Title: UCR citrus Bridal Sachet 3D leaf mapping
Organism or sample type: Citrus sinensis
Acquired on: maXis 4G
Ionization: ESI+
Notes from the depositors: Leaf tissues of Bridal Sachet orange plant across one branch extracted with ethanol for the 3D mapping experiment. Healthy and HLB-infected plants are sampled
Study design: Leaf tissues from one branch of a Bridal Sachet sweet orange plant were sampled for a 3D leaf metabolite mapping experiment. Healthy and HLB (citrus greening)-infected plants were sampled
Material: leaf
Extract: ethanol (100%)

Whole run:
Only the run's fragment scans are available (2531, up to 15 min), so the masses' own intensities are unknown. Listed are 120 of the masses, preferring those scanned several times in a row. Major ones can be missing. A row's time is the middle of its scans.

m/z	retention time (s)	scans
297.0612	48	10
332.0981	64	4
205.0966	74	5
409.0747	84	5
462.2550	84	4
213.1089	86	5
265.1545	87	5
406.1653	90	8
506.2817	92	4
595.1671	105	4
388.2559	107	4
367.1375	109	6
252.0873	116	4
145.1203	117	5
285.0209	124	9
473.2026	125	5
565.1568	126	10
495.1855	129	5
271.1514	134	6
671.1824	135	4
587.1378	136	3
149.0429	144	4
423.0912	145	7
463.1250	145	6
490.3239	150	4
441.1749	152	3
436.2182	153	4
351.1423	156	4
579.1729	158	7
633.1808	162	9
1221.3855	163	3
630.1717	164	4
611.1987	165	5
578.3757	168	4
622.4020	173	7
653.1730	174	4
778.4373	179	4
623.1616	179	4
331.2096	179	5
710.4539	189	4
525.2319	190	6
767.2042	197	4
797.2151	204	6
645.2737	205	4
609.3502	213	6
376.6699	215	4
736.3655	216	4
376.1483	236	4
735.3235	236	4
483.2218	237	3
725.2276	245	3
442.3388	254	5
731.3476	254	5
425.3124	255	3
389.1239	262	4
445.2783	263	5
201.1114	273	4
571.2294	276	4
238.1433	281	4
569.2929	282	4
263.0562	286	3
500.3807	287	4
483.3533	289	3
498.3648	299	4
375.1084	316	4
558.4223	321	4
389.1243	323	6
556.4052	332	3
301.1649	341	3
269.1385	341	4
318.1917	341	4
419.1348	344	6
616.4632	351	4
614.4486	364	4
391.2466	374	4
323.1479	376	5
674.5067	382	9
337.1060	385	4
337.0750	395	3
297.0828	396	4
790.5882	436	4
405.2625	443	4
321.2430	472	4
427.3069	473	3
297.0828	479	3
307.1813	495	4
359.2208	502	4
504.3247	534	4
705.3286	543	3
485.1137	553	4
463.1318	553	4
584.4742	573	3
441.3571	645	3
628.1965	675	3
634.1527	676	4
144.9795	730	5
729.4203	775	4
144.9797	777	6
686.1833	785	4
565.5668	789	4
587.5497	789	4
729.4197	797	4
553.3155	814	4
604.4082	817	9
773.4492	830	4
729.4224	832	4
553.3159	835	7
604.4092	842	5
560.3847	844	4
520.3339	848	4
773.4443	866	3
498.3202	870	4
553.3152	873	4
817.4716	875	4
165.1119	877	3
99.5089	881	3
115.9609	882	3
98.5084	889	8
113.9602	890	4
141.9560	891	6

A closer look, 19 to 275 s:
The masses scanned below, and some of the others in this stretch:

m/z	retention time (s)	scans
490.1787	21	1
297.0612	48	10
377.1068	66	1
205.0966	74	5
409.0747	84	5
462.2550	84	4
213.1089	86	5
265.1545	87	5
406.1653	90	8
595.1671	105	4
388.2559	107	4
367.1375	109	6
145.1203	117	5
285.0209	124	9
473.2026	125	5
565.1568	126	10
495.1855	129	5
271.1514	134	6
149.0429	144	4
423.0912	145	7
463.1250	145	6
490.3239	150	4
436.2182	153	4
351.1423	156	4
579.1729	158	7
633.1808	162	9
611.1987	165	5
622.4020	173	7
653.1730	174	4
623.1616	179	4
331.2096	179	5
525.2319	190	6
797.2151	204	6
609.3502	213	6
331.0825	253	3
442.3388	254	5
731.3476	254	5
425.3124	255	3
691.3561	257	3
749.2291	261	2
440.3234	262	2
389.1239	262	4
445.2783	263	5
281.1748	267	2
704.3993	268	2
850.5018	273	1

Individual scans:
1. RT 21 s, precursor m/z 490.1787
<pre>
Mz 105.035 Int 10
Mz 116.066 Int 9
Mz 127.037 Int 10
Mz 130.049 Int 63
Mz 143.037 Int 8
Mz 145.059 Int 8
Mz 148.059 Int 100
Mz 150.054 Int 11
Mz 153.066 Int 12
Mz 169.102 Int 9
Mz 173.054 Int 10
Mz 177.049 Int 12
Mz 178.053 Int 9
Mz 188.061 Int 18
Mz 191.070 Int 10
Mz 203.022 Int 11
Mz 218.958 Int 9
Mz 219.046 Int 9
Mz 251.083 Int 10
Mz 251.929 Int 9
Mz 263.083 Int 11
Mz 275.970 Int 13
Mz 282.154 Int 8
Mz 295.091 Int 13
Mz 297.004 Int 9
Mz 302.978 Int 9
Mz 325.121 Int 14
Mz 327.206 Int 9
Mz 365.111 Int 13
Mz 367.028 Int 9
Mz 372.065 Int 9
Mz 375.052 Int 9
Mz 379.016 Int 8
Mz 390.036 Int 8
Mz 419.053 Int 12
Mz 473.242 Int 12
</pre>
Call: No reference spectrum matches. Formula: undetermined. Small ions: 173.054 C6H9N2O4+, 145.059 C5H9N2O3+.

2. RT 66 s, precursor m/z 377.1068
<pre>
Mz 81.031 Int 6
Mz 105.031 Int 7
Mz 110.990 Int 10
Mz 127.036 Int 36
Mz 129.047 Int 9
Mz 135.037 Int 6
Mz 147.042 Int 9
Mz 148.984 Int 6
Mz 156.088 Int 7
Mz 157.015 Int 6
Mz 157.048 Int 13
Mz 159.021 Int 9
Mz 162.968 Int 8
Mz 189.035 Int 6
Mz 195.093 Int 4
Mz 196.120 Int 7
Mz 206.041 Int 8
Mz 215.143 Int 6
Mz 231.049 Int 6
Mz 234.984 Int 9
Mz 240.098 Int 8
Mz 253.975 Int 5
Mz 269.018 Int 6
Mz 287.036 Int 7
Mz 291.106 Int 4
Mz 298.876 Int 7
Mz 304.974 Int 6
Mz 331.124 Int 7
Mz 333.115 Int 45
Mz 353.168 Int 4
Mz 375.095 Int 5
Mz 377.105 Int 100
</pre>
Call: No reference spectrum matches. Formula: undetermined. Precursor loses CO2 to 333.115, C6H10O4 to 231.049.

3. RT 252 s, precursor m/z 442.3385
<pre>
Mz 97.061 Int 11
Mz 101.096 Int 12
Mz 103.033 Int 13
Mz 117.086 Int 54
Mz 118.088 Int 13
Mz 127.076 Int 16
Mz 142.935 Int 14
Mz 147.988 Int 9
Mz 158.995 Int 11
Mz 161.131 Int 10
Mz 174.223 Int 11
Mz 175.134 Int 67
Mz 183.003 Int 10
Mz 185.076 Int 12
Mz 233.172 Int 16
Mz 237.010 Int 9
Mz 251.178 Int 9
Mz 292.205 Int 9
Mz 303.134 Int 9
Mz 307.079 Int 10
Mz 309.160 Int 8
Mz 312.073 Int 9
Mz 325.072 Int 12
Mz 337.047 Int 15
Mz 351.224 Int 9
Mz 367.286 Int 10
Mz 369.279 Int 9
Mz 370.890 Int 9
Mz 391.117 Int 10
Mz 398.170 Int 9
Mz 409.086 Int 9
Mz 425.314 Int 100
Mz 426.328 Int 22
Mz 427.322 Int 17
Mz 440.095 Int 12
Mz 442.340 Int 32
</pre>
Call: Ion formula probably C21H48NO8+.

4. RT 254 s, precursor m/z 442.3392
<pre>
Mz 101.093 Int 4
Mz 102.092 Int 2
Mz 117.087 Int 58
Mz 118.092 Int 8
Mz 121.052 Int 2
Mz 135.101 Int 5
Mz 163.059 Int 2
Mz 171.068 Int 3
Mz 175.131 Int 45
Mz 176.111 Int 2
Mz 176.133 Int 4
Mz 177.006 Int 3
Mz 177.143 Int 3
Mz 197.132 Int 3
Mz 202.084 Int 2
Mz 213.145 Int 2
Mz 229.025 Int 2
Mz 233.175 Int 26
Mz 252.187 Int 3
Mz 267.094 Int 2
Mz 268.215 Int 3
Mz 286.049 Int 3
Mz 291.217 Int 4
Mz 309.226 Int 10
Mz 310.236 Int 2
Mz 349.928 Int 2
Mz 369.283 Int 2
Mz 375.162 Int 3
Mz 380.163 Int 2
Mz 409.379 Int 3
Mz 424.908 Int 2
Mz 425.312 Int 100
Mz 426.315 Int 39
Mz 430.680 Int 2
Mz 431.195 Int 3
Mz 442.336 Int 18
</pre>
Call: Ion formula probably C21H48NO8+. Another ion of the same compound would help confirm this. Confidence 0.65.
Peak assignments: m/z 442.336 precursor | m/z 425.312 C21H45O8+ (NH3 lost) | m/z 309.226 C15H33O6+ (C6H15NO2 lost) | m/z 233.175 C12H25O4+ | m/z 175.131 C9H19O3+ | m/z 135.101 C6H15O3+

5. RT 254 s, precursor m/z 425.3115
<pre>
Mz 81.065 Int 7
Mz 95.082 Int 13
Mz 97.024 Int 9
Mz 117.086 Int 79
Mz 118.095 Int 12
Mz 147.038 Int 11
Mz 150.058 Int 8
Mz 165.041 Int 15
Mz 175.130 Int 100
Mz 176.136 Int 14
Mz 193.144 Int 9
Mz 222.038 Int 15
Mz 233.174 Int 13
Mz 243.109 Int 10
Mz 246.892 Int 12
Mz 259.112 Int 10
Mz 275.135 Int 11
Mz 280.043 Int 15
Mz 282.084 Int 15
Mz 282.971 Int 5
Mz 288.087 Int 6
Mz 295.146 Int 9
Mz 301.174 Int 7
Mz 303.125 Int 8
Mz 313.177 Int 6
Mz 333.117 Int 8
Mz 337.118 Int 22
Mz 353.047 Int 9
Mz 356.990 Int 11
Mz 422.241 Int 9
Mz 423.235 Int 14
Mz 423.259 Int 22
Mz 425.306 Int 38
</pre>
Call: Ion formula probably C21H45O8+. Some main peaks are unassigned, so the spectrum may be mixed.

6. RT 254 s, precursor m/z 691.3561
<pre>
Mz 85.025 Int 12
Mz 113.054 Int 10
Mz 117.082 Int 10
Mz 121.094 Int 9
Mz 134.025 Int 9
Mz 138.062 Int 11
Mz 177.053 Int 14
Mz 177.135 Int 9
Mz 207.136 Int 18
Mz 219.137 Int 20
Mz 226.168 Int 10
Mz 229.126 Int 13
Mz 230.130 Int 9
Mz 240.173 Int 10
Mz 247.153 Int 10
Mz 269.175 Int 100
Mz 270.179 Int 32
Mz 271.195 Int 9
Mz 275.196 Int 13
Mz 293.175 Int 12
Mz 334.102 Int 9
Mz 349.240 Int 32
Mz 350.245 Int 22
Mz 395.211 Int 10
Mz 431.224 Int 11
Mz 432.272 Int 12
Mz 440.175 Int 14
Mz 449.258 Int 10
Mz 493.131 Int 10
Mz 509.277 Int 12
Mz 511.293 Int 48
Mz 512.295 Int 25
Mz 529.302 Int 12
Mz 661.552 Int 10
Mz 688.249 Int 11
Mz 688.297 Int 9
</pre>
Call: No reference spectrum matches. Formula: undetermined. Precursor loses C6H10O5 to 529.302, C6H12O6 to 511.293.

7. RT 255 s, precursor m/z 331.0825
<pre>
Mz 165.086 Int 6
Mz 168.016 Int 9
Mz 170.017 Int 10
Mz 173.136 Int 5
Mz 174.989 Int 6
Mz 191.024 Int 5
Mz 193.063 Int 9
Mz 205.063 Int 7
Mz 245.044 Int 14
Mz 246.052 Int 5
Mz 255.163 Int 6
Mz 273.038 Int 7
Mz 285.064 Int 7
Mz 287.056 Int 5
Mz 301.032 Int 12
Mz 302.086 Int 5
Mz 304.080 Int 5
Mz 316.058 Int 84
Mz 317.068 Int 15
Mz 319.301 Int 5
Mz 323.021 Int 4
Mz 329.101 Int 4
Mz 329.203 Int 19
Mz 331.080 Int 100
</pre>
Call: Composition C17H15O7+; not identified further. Confidence 0.93. Likely class: Flavonoids. A better scan would help confirm this.
Peak assignments: m/z 331.080 precursor | m/z 301.032 C15H9O7+ (C2H6 lost) | m/z 287.056 C15H11O6+ (C2H4O lost) | m/z 273.038 C14H9O6+ (C3H6O lost) | m/z 245.044 C13H9O5+ (C4H6O2 lost) | m/z 205.063 C15H9O+ (C2H6O6 lost) | m/z 193.063 C14H9O+ (C3H6O6 lost)

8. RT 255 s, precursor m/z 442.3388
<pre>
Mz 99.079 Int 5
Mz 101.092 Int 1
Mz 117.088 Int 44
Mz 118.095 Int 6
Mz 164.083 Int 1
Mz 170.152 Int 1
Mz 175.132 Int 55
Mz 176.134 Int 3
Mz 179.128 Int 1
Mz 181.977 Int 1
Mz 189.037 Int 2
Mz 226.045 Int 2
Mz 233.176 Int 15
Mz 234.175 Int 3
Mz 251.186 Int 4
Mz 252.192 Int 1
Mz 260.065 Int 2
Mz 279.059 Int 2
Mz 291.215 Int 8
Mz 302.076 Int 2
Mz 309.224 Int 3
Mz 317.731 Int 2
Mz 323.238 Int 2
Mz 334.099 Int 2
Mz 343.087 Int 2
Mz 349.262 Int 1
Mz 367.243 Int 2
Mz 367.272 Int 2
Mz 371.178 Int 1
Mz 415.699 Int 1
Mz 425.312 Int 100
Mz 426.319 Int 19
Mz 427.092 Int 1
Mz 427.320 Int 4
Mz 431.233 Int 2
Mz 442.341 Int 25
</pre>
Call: Ion formula probably C21H48NO8+. Another ion of the same compound would help confirm this. Confidence 0.71.
Peak assignments: m/z 442.341 precursor | m/z 425.312 C21H45O8+ (NH3 lost) | m/z 251.186 C12H27O5+ (C9H21NO3 lost) | m/z 175.132 C9H19O3+ | m/z 99.079 C6H11O+

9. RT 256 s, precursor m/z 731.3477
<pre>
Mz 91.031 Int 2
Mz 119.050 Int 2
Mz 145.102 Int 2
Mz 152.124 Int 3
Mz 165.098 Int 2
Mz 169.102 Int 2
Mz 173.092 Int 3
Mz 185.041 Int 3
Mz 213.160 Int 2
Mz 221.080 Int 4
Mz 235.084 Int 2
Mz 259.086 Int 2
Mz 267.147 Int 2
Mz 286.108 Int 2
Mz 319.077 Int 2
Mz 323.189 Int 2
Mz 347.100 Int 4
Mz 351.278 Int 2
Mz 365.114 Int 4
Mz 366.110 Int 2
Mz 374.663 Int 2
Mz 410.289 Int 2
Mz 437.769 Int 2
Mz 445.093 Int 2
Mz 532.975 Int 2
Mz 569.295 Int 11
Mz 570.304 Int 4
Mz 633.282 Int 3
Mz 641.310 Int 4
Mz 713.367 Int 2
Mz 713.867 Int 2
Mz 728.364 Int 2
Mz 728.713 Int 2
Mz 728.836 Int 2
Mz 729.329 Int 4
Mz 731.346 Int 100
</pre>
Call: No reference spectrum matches. Formula: undetermined. Precursor loses C6H10O5 to 569.295. Small ions: 145.102 C11H13+.

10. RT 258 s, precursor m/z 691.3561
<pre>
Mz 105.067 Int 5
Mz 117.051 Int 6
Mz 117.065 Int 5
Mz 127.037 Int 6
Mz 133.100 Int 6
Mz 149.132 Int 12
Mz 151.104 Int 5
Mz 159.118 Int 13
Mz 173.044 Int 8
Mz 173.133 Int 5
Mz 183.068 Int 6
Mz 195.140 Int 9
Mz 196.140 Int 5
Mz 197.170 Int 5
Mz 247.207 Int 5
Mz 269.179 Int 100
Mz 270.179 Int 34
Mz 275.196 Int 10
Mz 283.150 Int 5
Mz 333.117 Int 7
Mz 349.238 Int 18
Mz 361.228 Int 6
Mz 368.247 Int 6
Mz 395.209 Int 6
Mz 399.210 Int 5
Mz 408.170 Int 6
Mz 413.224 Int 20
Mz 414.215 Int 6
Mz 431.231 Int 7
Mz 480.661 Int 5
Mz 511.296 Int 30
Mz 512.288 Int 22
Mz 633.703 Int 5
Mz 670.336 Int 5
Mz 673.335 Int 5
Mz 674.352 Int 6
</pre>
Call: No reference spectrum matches. Formula: undetermined. Precursor loses C6H12O6 to 511.296. Small ions: 149.132 C11H17+.

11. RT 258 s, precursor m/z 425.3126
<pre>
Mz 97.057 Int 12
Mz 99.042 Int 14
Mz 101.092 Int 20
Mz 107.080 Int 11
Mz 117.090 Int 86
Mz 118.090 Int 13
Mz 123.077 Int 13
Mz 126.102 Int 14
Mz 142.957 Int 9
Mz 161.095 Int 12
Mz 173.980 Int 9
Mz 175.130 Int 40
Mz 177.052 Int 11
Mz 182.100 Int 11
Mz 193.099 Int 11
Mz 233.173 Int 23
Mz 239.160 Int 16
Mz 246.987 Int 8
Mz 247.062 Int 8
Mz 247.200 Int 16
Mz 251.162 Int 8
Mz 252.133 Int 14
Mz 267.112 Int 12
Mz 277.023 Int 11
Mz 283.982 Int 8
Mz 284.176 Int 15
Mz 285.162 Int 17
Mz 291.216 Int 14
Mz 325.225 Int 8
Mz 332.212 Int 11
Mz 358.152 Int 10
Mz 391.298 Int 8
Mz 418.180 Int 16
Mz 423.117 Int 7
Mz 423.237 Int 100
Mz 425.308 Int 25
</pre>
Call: Ion formula probably C21H45O8+. Some main peaks are unassigned, so the spectrum may be mixed.

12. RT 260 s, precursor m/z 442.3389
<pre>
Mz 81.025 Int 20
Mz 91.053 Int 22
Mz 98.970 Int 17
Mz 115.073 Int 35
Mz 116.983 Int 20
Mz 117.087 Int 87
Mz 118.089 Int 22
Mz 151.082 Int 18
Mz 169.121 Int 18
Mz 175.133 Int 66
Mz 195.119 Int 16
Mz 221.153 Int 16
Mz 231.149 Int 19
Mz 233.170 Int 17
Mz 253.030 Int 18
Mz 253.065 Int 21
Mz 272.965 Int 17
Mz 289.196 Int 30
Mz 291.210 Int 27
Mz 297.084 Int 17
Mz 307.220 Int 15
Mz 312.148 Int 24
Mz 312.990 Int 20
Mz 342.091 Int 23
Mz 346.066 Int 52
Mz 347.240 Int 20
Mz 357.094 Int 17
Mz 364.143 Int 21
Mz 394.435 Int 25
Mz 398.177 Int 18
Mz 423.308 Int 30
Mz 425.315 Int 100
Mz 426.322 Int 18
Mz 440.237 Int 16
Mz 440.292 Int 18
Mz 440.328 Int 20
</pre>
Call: Ion formula probably C21H48NO8+. Some main peaks are unassigned, so the spectrum may be mixed.

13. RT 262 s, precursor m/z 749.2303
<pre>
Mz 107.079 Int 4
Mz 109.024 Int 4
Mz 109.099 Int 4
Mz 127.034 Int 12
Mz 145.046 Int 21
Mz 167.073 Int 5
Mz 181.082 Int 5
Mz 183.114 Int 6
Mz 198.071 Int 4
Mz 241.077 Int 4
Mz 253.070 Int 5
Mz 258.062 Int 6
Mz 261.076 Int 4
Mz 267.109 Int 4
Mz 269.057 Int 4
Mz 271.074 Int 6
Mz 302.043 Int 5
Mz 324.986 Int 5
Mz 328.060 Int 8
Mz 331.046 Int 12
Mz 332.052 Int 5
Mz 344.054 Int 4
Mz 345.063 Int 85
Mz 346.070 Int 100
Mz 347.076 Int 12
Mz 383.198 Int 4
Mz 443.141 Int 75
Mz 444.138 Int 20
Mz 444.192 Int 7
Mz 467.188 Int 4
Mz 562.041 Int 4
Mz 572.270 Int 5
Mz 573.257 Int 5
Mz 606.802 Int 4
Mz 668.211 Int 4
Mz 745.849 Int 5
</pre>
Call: Ion formula probably C35H41O18+. Confidence 0.81.
Peak assignments: m/z 467.188 C23H31O10+ | m/z 443.141 C16H27O14+ | m/z 383.198 C27H27O2+ | m/z 345.063 C10H17O13+ | m/z 331.046 C16H11O8+ | m/z 271.074 C19H11O2+ | m/z 261.076 C14H13O5+ | m/z 253.070 C12H13O6+ | m/z 183.114 C14H15+

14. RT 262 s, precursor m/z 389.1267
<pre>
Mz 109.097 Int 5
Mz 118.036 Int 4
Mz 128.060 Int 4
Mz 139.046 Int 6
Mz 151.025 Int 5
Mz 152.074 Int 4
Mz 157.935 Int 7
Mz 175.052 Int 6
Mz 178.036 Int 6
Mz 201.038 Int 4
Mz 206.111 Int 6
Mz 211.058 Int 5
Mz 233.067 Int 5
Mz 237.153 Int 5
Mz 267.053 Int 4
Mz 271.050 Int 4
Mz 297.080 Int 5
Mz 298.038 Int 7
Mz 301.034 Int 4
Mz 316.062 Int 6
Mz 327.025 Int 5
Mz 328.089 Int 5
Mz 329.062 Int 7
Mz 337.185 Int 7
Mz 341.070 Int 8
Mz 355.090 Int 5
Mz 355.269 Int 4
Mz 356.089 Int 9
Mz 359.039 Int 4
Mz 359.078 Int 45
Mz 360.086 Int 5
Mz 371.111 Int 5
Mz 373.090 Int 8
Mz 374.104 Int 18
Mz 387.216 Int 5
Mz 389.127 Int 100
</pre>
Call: Ion formula probably C20H22ClN2O4+. Confidence 0.58.
Peak assignments: m/z 389.127 precursor | m/z 359.078 C18H16ClN2O4+ (C2H6 lost) | m/z 341.070 C18H14ClN2O3+ | m/z 301.034 C15H10ClN2O3+ (C5H12O lost) | m/z 297.080 C17H14ClN2O+ (C3H8O3 lost) | m/z 271.050 C16H12ClO2+ (C4H10N2O2 lost) | m/z 267.053 C12H12ClN2O3+ (C8H10O lost) | m/z 233.067 C9H14ClN2O3+ (C11H8O lost)
Chance of each structure for C20H21ClN2O4 [M+H]+: 4-chloro-3,5-bis(3,4-dimethoxyphenyl)-1-methylpyrazole, COc1ccc(-c2nn(C)c(-c3ccc(OC)c(OC)c3)c2Cl)cc1OC 22% | something else 78%

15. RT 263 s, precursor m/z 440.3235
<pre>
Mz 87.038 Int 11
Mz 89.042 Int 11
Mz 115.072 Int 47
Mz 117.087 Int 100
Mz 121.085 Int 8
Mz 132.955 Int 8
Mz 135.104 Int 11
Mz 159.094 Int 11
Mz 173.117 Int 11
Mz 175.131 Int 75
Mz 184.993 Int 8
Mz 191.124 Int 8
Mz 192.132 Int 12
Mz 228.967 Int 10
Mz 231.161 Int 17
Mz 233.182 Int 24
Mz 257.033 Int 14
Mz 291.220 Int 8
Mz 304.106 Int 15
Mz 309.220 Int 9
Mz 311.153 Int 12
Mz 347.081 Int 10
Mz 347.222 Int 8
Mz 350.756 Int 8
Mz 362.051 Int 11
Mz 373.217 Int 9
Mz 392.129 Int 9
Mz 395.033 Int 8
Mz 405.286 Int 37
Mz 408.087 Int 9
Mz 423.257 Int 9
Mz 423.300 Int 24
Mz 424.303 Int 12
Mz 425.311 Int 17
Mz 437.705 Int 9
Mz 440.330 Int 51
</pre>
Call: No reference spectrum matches. Formula: undetermined. Precursor loses H2O + NH3 to 405.286. Small ions: 121.085 C5H13O3+.

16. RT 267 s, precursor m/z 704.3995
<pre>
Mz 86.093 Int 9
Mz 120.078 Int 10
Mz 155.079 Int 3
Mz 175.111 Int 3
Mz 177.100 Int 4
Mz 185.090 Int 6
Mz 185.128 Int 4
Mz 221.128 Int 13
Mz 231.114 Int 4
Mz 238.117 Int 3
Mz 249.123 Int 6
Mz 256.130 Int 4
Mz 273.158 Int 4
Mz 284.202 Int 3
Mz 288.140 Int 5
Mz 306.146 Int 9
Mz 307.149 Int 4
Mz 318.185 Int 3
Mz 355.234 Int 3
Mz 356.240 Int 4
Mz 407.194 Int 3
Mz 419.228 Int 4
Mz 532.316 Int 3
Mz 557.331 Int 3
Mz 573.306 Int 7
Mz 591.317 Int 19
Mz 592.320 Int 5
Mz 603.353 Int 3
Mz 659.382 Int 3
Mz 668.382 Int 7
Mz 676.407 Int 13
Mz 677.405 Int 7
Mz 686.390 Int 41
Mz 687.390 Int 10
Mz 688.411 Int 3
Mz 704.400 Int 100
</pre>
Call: Ion C34H54N7O9+, likely [M+H]+ of C34H53N7O9; structure open. Confidence 0.86. Likely class: Carboxylic acids and derivatives.
Peak assignments: m/z 704.400 precursor | m/z 686.390 C34H52N7O8+ (H2O lost) | m/z 676.407 C33H54N7O8+ (CO lost) | m/z 603.353 C30H47N6O7+ (C4H7NO2 lost) | m/z 591.317 C33H43N4O6+ | m/z 273.158 C16H21N2O2+ | m/z 249.123 C13H17N2O3+ | m/z 238.117 C11H16N3O3+ | m/z 231.114 C18H15+ | m/z 221.128 C12H17N2O2+ | m/z 185.128 C9H17N2O2+ | m/z 175.111 C12H15O+

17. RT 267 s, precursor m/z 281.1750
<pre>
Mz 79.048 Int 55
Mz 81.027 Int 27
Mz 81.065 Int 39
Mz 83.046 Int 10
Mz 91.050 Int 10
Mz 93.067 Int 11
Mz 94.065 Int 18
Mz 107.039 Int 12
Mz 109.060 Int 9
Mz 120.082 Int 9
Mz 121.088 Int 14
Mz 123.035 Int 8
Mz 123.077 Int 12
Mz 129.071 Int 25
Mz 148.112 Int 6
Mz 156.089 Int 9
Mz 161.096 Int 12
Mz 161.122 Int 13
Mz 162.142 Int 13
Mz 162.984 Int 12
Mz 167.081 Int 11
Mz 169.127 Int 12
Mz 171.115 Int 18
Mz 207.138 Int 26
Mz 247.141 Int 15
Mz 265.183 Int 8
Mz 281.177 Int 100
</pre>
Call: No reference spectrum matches. Formula: undetermined. Small ions: 148.112 C10H14N+, 94.065 C6H8N+.

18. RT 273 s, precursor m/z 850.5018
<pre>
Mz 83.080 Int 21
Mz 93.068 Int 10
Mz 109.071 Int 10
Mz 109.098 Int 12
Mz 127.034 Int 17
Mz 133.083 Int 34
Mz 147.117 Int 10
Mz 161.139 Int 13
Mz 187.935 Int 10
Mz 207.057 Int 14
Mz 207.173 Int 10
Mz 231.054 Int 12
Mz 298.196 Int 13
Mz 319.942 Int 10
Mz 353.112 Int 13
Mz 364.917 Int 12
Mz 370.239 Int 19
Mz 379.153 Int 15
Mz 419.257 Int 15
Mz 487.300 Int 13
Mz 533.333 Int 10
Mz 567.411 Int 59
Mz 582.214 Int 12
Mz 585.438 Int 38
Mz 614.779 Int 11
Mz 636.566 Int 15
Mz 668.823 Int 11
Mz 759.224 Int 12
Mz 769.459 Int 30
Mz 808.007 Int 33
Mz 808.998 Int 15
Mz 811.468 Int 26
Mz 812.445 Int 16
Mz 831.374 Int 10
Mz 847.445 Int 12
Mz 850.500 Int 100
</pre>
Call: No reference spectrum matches. Formula: undetermined. Small ions: 161.139 C6H17N4O+, 147.117 C11H15+.

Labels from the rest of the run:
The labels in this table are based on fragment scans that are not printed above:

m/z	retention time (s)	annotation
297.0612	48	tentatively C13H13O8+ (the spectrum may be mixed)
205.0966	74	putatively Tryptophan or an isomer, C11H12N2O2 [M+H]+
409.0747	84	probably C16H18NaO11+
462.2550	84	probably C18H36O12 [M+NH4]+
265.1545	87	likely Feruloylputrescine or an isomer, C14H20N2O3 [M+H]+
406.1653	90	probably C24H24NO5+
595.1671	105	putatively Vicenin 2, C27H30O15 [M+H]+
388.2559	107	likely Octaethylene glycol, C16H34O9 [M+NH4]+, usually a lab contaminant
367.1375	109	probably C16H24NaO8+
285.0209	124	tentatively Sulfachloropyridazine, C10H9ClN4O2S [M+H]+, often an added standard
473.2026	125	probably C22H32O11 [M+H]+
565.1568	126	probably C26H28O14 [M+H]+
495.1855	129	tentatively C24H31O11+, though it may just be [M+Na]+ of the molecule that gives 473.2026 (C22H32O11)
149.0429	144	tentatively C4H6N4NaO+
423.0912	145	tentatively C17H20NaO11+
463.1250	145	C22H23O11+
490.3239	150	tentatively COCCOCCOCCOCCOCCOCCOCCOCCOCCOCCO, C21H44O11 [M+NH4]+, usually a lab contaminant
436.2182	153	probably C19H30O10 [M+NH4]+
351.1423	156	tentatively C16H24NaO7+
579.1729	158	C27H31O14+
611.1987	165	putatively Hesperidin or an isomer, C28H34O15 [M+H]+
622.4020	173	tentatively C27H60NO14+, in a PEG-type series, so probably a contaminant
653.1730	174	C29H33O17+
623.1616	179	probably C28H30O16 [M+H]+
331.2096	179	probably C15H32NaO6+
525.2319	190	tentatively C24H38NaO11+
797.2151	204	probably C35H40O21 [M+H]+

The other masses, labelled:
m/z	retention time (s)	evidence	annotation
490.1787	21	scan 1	no label
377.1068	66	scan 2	no label
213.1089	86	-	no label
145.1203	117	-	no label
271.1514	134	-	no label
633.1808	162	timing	probably [M+Na]+ of the molecule that gives 611.1987 (putatively Hesperidin or an isomer)
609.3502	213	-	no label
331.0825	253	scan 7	probably C17H15O7+
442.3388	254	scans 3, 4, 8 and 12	tentatively C21H48NO8+
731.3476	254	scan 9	no label
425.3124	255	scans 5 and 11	tentatively C21H45O8+ (the spectrum may be mixed)
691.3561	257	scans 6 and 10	no label
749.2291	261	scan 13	tentatively C35H41O18+
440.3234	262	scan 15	no label
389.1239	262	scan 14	tentatively C20H22ClN2O4+
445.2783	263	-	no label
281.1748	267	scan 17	no label
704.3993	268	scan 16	probably C34H53N7O9 [M+H]+
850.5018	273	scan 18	no label

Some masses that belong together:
- At 165 s, 2 masses probably come from one molecule, putatively Hesperidin or an isomer (C28H34O15): 611.1987 [M+H]+ and 633.1808 [M+Na]+.